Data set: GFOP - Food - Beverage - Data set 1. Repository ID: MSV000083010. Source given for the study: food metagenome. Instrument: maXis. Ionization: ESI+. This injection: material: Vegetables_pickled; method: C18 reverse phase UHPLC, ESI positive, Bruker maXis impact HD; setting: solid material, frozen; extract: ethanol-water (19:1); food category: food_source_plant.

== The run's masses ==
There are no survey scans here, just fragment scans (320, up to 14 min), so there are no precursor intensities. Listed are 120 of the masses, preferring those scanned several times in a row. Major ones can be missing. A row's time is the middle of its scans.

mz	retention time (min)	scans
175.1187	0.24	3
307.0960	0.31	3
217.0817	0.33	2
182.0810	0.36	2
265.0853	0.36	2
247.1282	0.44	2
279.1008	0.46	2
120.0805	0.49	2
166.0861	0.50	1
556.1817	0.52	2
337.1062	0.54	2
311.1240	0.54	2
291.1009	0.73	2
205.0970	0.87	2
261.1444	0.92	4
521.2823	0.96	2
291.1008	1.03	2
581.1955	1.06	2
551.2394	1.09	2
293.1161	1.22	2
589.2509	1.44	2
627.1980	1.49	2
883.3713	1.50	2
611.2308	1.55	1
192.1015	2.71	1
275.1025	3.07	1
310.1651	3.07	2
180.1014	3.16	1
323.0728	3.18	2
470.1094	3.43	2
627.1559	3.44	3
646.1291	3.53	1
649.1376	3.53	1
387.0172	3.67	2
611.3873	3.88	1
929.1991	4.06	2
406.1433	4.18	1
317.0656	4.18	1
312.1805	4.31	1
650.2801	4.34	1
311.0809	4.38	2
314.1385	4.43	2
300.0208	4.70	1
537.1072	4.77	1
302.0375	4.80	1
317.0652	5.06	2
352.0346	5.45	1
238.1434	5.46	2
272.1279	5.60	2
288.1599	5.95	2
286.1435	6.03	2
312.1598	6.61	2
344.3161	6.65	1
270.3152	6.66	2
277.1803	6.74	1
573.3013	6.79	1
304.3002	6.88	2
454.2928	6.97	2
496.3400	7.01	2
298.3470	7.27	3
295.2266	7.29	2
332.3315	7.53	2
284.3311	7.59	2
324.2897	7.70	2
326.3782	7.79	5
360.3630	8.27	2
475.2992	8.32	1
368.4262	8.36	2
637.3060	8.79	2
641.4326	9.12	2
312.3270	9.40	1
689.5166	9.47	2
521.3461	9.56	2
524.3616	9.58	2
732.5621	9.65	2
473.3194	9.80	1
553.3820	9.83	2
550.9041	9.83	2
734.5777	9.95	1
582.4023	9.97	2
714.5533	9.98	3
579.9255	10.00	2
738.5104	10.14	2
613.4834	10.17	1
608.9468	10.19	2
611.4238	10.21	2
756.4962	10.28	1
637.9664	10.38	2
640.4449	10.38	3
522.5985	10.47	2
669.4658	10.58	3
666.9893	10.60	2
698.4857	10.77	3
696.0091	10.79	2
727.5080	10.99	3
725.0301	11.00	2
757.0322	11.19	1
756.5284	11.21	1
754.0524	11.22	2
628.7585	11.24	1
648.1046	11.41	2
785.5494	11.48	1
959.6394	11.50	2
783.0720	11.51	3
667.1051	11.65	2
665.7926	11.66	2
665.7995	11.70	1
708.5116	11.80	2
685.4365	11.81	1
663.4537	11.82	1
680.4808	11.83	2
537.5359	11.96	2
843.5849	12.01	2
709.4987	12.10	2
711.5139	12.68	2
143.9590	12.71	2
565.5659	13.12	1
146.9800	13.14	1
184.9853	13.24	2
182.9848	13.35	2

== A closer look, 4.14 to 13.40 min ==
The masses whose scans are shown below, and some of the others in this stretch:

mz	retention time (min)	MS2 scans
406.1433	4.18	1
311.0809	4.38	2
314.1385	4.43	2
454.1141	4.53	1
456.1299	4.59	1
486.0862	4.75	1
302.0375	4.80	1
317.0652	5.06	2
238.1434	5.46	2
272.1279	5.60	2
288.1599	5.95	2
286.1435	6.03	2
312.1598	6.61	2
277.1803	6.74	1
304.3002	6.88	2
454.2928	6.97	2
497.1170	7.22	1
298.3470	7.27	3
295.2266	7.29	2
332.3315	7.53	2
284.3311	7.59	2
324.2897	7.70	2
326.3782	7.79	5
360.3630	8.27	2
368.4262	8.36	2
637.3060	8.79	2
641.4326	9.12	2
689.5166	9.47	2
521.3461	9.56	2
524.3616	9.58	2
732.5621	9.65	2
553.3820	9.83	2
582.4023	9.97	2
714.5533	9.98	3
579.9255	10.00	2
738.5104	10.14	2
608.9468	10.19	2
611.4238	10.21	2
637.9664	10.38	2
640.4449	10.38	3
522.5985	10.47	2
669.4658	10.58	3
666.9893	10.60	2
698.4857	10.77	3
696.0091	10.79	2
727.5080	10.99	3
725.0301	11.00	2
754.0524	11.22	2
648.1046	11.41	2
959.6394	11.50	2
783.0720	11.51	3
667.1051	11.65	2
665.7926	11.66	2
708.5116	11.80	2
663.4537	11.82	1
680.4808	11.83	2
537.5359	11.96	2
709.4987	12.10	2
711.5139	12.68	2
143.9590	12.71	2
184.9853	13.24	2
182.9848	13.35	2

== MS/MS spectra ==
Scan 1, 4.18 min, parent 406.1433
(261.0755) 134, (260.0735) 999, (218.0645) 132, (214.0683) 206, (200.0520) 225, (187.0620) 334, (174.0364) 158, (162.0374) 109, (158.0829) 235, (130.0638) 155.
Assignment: Candidate ion formulas, none certain: C19H24N3O5S+ 0.81. The first would be C19H23N3O5S as [M+H]+. Assuming C19H24N3O5S+: fragment formulas: 260.0735 C14H14NO2S+, 214.0683 C13H12NS+, 200.0520 C12H10NS+, 174.0364 C10H8NS+, 162.0374 C9H8NS+.

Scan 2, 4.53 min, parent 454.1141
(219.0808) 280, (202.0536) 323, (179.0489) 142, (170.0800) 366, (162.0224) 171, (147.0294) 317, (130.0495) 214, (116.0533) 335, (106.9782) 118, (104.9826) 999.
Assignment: By mass alone: 130.0495 C5H8NO3+.

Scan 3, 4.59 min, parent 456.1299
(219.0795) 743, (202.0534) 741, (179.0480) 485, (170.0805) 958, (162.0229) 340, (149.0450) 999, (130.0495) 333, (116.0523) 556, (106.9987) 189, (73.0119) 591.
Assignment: Best ion formula, uncertain: C16H30N3O6S3+. Estimated probability 0.69. Class: Carboxylic acids and derivatives.
Assigned peaks: 202.0534 C8H12NO3S+ | 170.0805 C8H12NO3+ | 130.0495 C5H8NO3+ | 116.0523 C5H10NS+ | 106.9987 C3H7S2+

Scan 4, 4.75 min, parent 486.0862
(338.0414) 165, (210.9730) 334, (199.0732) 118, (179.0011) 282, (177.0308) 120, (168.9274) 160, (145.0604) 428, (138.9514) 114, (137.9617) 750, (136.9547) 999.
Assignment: Likely inorganic or metal-containing ion. Estimated probability 0.80.

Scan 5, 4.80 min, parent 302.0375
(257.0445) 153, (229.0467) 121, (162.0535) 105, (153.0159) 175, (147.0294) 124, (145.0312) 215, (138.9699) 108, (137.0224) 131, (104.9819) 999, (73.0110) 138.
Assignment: No annotation.

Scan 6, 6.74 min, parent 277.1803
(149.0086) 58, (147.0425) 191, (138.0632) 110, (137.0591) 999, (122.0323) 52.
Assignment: Best ion formula, uncertain: C17H25O3+. A better scan would help confirm this. Estimated probability 0.63.
Assigned peaks: 137.0591 C8H9O2+

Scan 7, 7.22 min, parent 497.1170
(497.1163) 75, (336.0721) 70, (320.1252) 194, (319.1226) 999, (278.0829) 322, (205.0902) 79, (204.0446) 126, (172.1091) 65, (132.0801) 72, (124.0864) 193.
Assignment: By mass alone: 132.0801 C9H10N+, 124.0864 C6H10N3+.

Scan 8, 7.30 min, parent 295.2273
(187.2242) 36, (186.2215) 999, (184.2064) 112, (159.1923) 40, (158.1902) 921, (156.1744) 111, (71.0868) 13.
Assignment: Best ion formula, uncertain: C18H31O3+. A better scan would help confirm this. Some main peaks are unassigned, so the spectrum may be mixed.

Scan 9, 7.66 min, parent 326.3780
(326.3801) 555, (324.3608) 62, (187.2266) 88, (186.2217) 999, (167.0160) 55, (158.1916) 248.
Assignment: Candidate ion formulas, none certain: C22H48N+ 0.75.

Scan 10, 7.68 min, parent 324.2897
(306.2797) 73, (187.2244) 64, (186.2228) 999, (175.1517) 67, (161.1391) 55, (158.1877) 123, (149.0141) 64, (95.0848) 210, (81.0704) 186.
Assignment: The ion is C20H38NO2+. A better scan would help confirm this.

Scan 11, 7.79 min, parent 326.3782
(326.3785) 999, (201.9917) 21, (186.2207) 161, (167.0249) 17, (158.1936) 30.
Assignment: [M]+ of C22H48N; a weak lead is Didecyl-dimethylammonium, CCCCCCCCCC[N+](C)(C)CCCCCCCCCC or something close to it. Estimated probability 0.68. Class: Organonitrogen compounds.
Assigned peaks: 326.3785 precursor | 186.2207 C12H28N+

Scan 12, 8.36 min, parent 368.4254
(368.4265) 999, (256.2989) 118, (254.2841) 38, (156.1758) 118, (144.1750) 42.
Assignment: Likely methyltrioctylammonium, CCCCCCCC[N+](C)(CCCCCCCC)CCCCCCCC (C25H54N, [M]+). Estimated probability 0.72. Class: Organonitrogen compounds.
Structure candidates for C25H54N [M]+, most likely first: methyltrioctylammonium, CCCCCCCC[N+](C)(CCCCCCCC)CCCCCCCC 0.72 | something else 0.28
Assigned peaks: 368.4265 precursor | 256.2989 C17H38N+ | 254.2841 C17H36N+ | 144.1750 C9H22N+

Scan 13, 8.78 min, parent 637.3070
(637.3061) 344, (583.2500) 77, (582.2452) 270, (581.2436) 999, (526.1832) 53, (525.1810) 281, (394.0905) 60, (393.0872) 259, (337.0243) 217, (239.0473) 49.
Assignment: Best ion formula, uncertain: C33H51O8P2+. Estimated probability 0.58.
Structure candidates for C33H50O8P2 [M+H]+, most likely first: CC(C)(C)c1ccc(OP2(=O)OCC3(CO2)COP(=O)(Oc2ccc(C(C)(C)C)cc2C(C)(C)C)OC3)c(C(C)(C)C)c1 0.47 | something else 0.53
Assigned peaks: 637.3061 precursor | 581.2436 C29H43O8P2+ loss of C4H8 | 525.1810 C25H35O8P2+ | 393.0872 C15H23O8P2+ | 239.0473 C11H12O4P+

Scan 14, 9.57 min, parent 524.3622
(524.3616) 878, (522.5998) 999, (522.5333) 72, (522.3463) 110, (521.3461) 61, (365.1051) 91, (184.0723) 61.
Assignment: Best ion formula, uncertain: C26H53NO7P+. What was isolated is the M+2 isotope of that ion.

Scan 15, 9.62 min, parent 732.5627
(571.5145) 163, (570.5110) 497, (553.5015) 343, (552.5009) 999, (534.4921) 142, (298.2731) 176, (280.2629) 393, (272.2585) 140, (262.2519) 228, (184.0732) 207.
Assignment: The ion is C40H78NO10+.

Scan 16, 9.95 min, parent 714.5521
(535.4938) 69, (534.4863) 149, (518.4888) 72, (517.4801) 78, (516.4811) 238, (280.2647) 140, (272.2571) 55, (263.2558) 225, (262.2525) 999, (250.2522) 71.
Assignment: Tentatively the lipid HexCer 34:2;O3 (C40H75NO9, [M+H]+). Estimated probability 0.53.
Assigned peaks: 534.4863 C34H64NO3+ | 517.4801 C31H65O5+ | 272.2571 C16H34NO2+ | 262.2525 C18H32N+ | 250.2522 C17H32N+

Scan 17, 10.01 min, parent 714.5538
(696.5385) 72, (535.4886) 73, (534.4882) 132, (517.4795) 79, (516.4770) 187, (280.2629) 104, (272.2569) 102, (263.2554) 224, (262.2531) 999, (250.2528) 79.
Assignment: Tentatively the lipid HexCer 34:2;O3 (C40H75NO9, [M+H]+). Estimated probability 0.53.
Assigned peaks: 696.5385 C40H74NO8+ loss of H2O | 535.4886 C38H63O+ | 534.4882 C34H64NO3+ | 516.4770 C34H62NO2+ | 280.2629 C18H34NO+ | 272.2569 C16H34NO2+ | 262.2531 C18H32N+ | 250.2528 C17H32N+

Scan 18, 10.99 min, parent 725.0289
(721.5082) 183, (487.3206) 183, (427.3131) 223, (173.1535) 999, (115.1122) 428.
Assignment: By mass alone: 173.1535 C10H21O2+, 115.1122 C7H15O+.

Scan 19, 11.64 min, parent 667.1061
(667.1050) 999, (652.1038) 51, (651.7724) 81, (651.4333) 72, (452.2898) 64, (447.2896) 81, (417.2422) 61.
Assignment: Likely inorganic or metal-containing ion. A better scan would help confirm this. Estimated probability 0.52.

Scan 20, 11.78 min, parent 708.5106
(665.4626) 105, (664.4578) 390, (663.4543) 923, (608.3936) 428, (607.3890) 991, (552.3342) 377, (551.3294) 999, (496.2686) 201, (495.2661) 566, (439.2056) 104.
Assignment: Candidate ion formulas, none certain: C44H71NO4P+ 0.08.

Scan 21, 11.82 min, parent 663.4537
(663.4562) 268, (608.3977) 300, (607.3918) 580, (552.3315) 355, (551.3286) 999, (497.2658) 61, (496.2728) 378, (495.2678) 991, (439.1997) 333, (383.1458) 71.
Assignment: [M+H]+, C42H63O4P, CC(C)(C)c1ccc(OP(=O)(Oc2ccc(C(C)(C)C)cc2C(C)(C)C)Oc2ccc(C(C)(C)C)cc2C(C)(C)C)c(C(C)(C)C)c1, Tris(2,4-di-tert-butylphenyl)phosphate [level 2].
Assigned peaks: 663.4562 precursor | 608.3977 C38H57O4P+• | 607.3918 C38H56O4P+ loss of C4H8 | 551.3286 C34H48O4P+

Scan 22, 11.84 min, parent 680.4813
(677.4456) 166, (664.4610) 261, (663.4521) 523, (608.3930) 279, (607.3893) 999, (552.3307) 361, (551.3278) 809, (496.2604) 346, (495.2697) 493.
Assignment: Appears at about the same time as scan 21, and the two masses fit one molecule, C42H63O4P, as [M+H]+ there and [M+NH4]+ here. So this ion is probably C42H67NO4P+.
Assigned peaks: 664.4610 C42H65O4P+• | 663.4521 C42H64O4P+ loss of NH3 | 607.3893 C38H56O4P+ loss of C4H11N | 551.3278 C34H48O4P+ | 496.2604 C29H39NO4P+

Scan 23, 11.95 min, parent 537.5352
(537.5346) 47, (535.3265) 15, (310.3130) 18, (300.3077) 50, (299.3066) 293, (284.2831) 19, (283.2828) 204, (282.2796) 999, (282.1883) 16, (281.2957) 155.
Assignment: [M+H]+ of C34H68N2O2; a weak lead is N-[2-(hexadecanoylamino)ethyl]hexadecanamide, CCCCCCCCCCCCCCCC(=O)NCCNC(=O)CCCCCCCCCCCCCCC or something close to it. Estimated probability 0.68. Class: Fatty Acyls.
Assigned peaks: 537.5346 precursor | 299.3066 C18H39N2O+ | 282.2796 C18H36NO+ | 281.2957 C18H37N2+

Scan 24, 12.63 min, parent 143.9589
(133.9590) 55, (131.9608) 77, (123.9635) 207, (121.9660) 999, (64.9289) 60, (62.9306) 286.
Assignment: Likely inorganic or metal-containing ion. Estimated probability 0.80.

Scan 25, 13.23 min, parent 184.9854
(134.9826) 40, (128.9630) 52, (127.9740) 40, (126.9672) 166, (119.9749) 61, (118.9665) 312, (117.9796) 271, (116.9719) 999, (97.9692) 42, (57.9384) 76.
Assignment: Likely inorganic or metal-containing ion. Estimated probability 0.80.

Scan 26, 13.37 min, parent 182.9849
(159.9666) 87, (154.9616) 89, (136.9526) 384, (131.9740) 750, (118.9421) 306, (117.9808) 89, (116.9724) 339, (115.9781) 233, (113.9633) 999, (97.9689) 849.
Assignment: Likely inorganic or metal-containing ion. Estimated probability 0.80.

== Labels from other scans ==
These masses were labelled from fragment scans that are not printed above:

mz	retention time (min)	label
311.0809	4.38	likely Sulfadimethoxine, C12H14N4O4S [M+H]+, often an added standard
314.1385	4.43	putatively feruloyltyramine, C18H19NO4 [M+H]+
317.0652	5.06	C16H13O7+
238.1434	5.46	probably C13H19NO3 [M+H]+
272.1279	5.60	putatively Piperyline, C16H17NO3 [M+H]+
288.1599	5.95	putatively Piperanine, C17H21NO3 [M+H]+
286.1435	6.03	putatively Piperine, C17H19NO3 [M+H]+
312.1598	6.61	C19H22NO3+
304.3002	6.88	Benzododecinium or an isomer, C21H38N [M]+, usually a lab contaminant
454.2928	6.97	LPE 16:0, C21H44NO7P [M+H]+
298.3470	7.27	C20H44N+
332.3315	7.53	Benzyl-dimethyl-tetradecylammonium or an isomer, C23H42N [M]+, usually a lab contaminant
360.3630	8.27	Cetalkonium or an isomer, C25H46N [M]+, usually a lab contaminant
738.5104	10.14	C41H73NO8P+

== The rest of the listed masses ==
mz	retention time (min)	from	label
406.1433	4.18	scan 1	unassigned
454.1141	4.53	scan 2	unassigned
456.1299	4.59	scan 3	tentatively C16H30N3O6S3+
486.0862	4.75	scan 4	probably an inorganic or metal-containing ion
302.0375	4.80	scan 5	unassigned
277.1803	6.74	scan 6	tentatively C17H25O3+
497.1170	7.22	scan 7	unassigned
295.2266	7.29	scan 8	tentatively C18H31O3+ (the spectrum may be mixed)
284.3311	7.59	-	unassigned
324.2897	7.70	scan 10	probably C20H38NO2+
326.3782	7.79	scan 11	tentatively Didecyl-dimethylammonium or an isomer, C22H48N [M]+, usually a lab contaminant
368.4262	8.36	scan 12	likely methyltrioctylammonium, C25H54N [M]+, usually a lab contaminant
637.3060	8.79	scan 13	tentatively C33H51O8P2+
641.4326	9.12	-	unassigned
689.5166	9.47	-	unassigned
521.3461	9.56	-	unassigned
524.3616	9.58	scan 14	perhaps an isotope peak of C26H53NO7P+
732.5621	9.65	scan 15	probably C40H78NO10+
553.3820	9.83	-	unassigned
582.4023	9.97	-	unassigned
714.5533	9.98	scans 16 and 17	tentatively HexCer 34:2;O3, C40H75NO9 [M+H]+
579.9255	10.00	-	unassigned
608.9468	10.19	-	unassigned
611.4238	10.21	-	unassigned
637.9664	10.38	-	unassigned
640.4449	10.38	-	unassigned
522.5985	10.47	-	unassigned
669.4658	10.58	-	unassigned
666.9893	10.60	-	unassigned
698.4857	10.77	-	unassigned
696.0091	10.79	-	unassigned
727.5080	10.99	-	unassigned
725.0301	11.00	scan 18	unassigned
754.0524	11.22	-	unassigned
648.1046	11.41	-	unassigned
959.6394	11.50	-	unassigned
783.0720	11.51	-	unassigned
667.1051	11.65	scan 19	probably an inorganic or metal-containing ion
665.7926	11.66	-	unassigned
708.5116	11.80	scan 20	unassigned
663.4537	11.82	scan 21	putatively Tris(2,4-di-tert-butylphenyl)phosphate, C42H63O4P [M+H]+, usually a lab contaminant
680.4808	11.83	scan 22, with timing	probably [M+NH4]+ of the molecule that gives 663.4537 (putatively Tris(2,4-di-tert-butylphenyl)phosphate), usually a lab contaminant
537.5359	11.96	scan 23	tentatively N-[2-(hexadecanoylamino)ethyl]hexadecanamide or an isomer, C34H68N2O2 [M+H]+, usually a lab contaminant
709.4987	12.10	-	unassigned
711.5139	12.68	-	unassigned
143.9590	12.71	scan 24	probably an inorganic or metal-containing ion
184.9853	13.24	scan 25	probably an inorganic or metal-containing ion
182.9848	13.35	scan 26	probably an inorganic or metal-containing ion

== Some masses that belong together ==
- At 11.82 min, 2 masses probably come from one molecule, putatively Tris(2,4-di-tert-butylphenyl)phosphate (C42H63O4P), usually a lab contaminant: 663.4537 [M+H]+ and 680.4808 [M+NH4]+.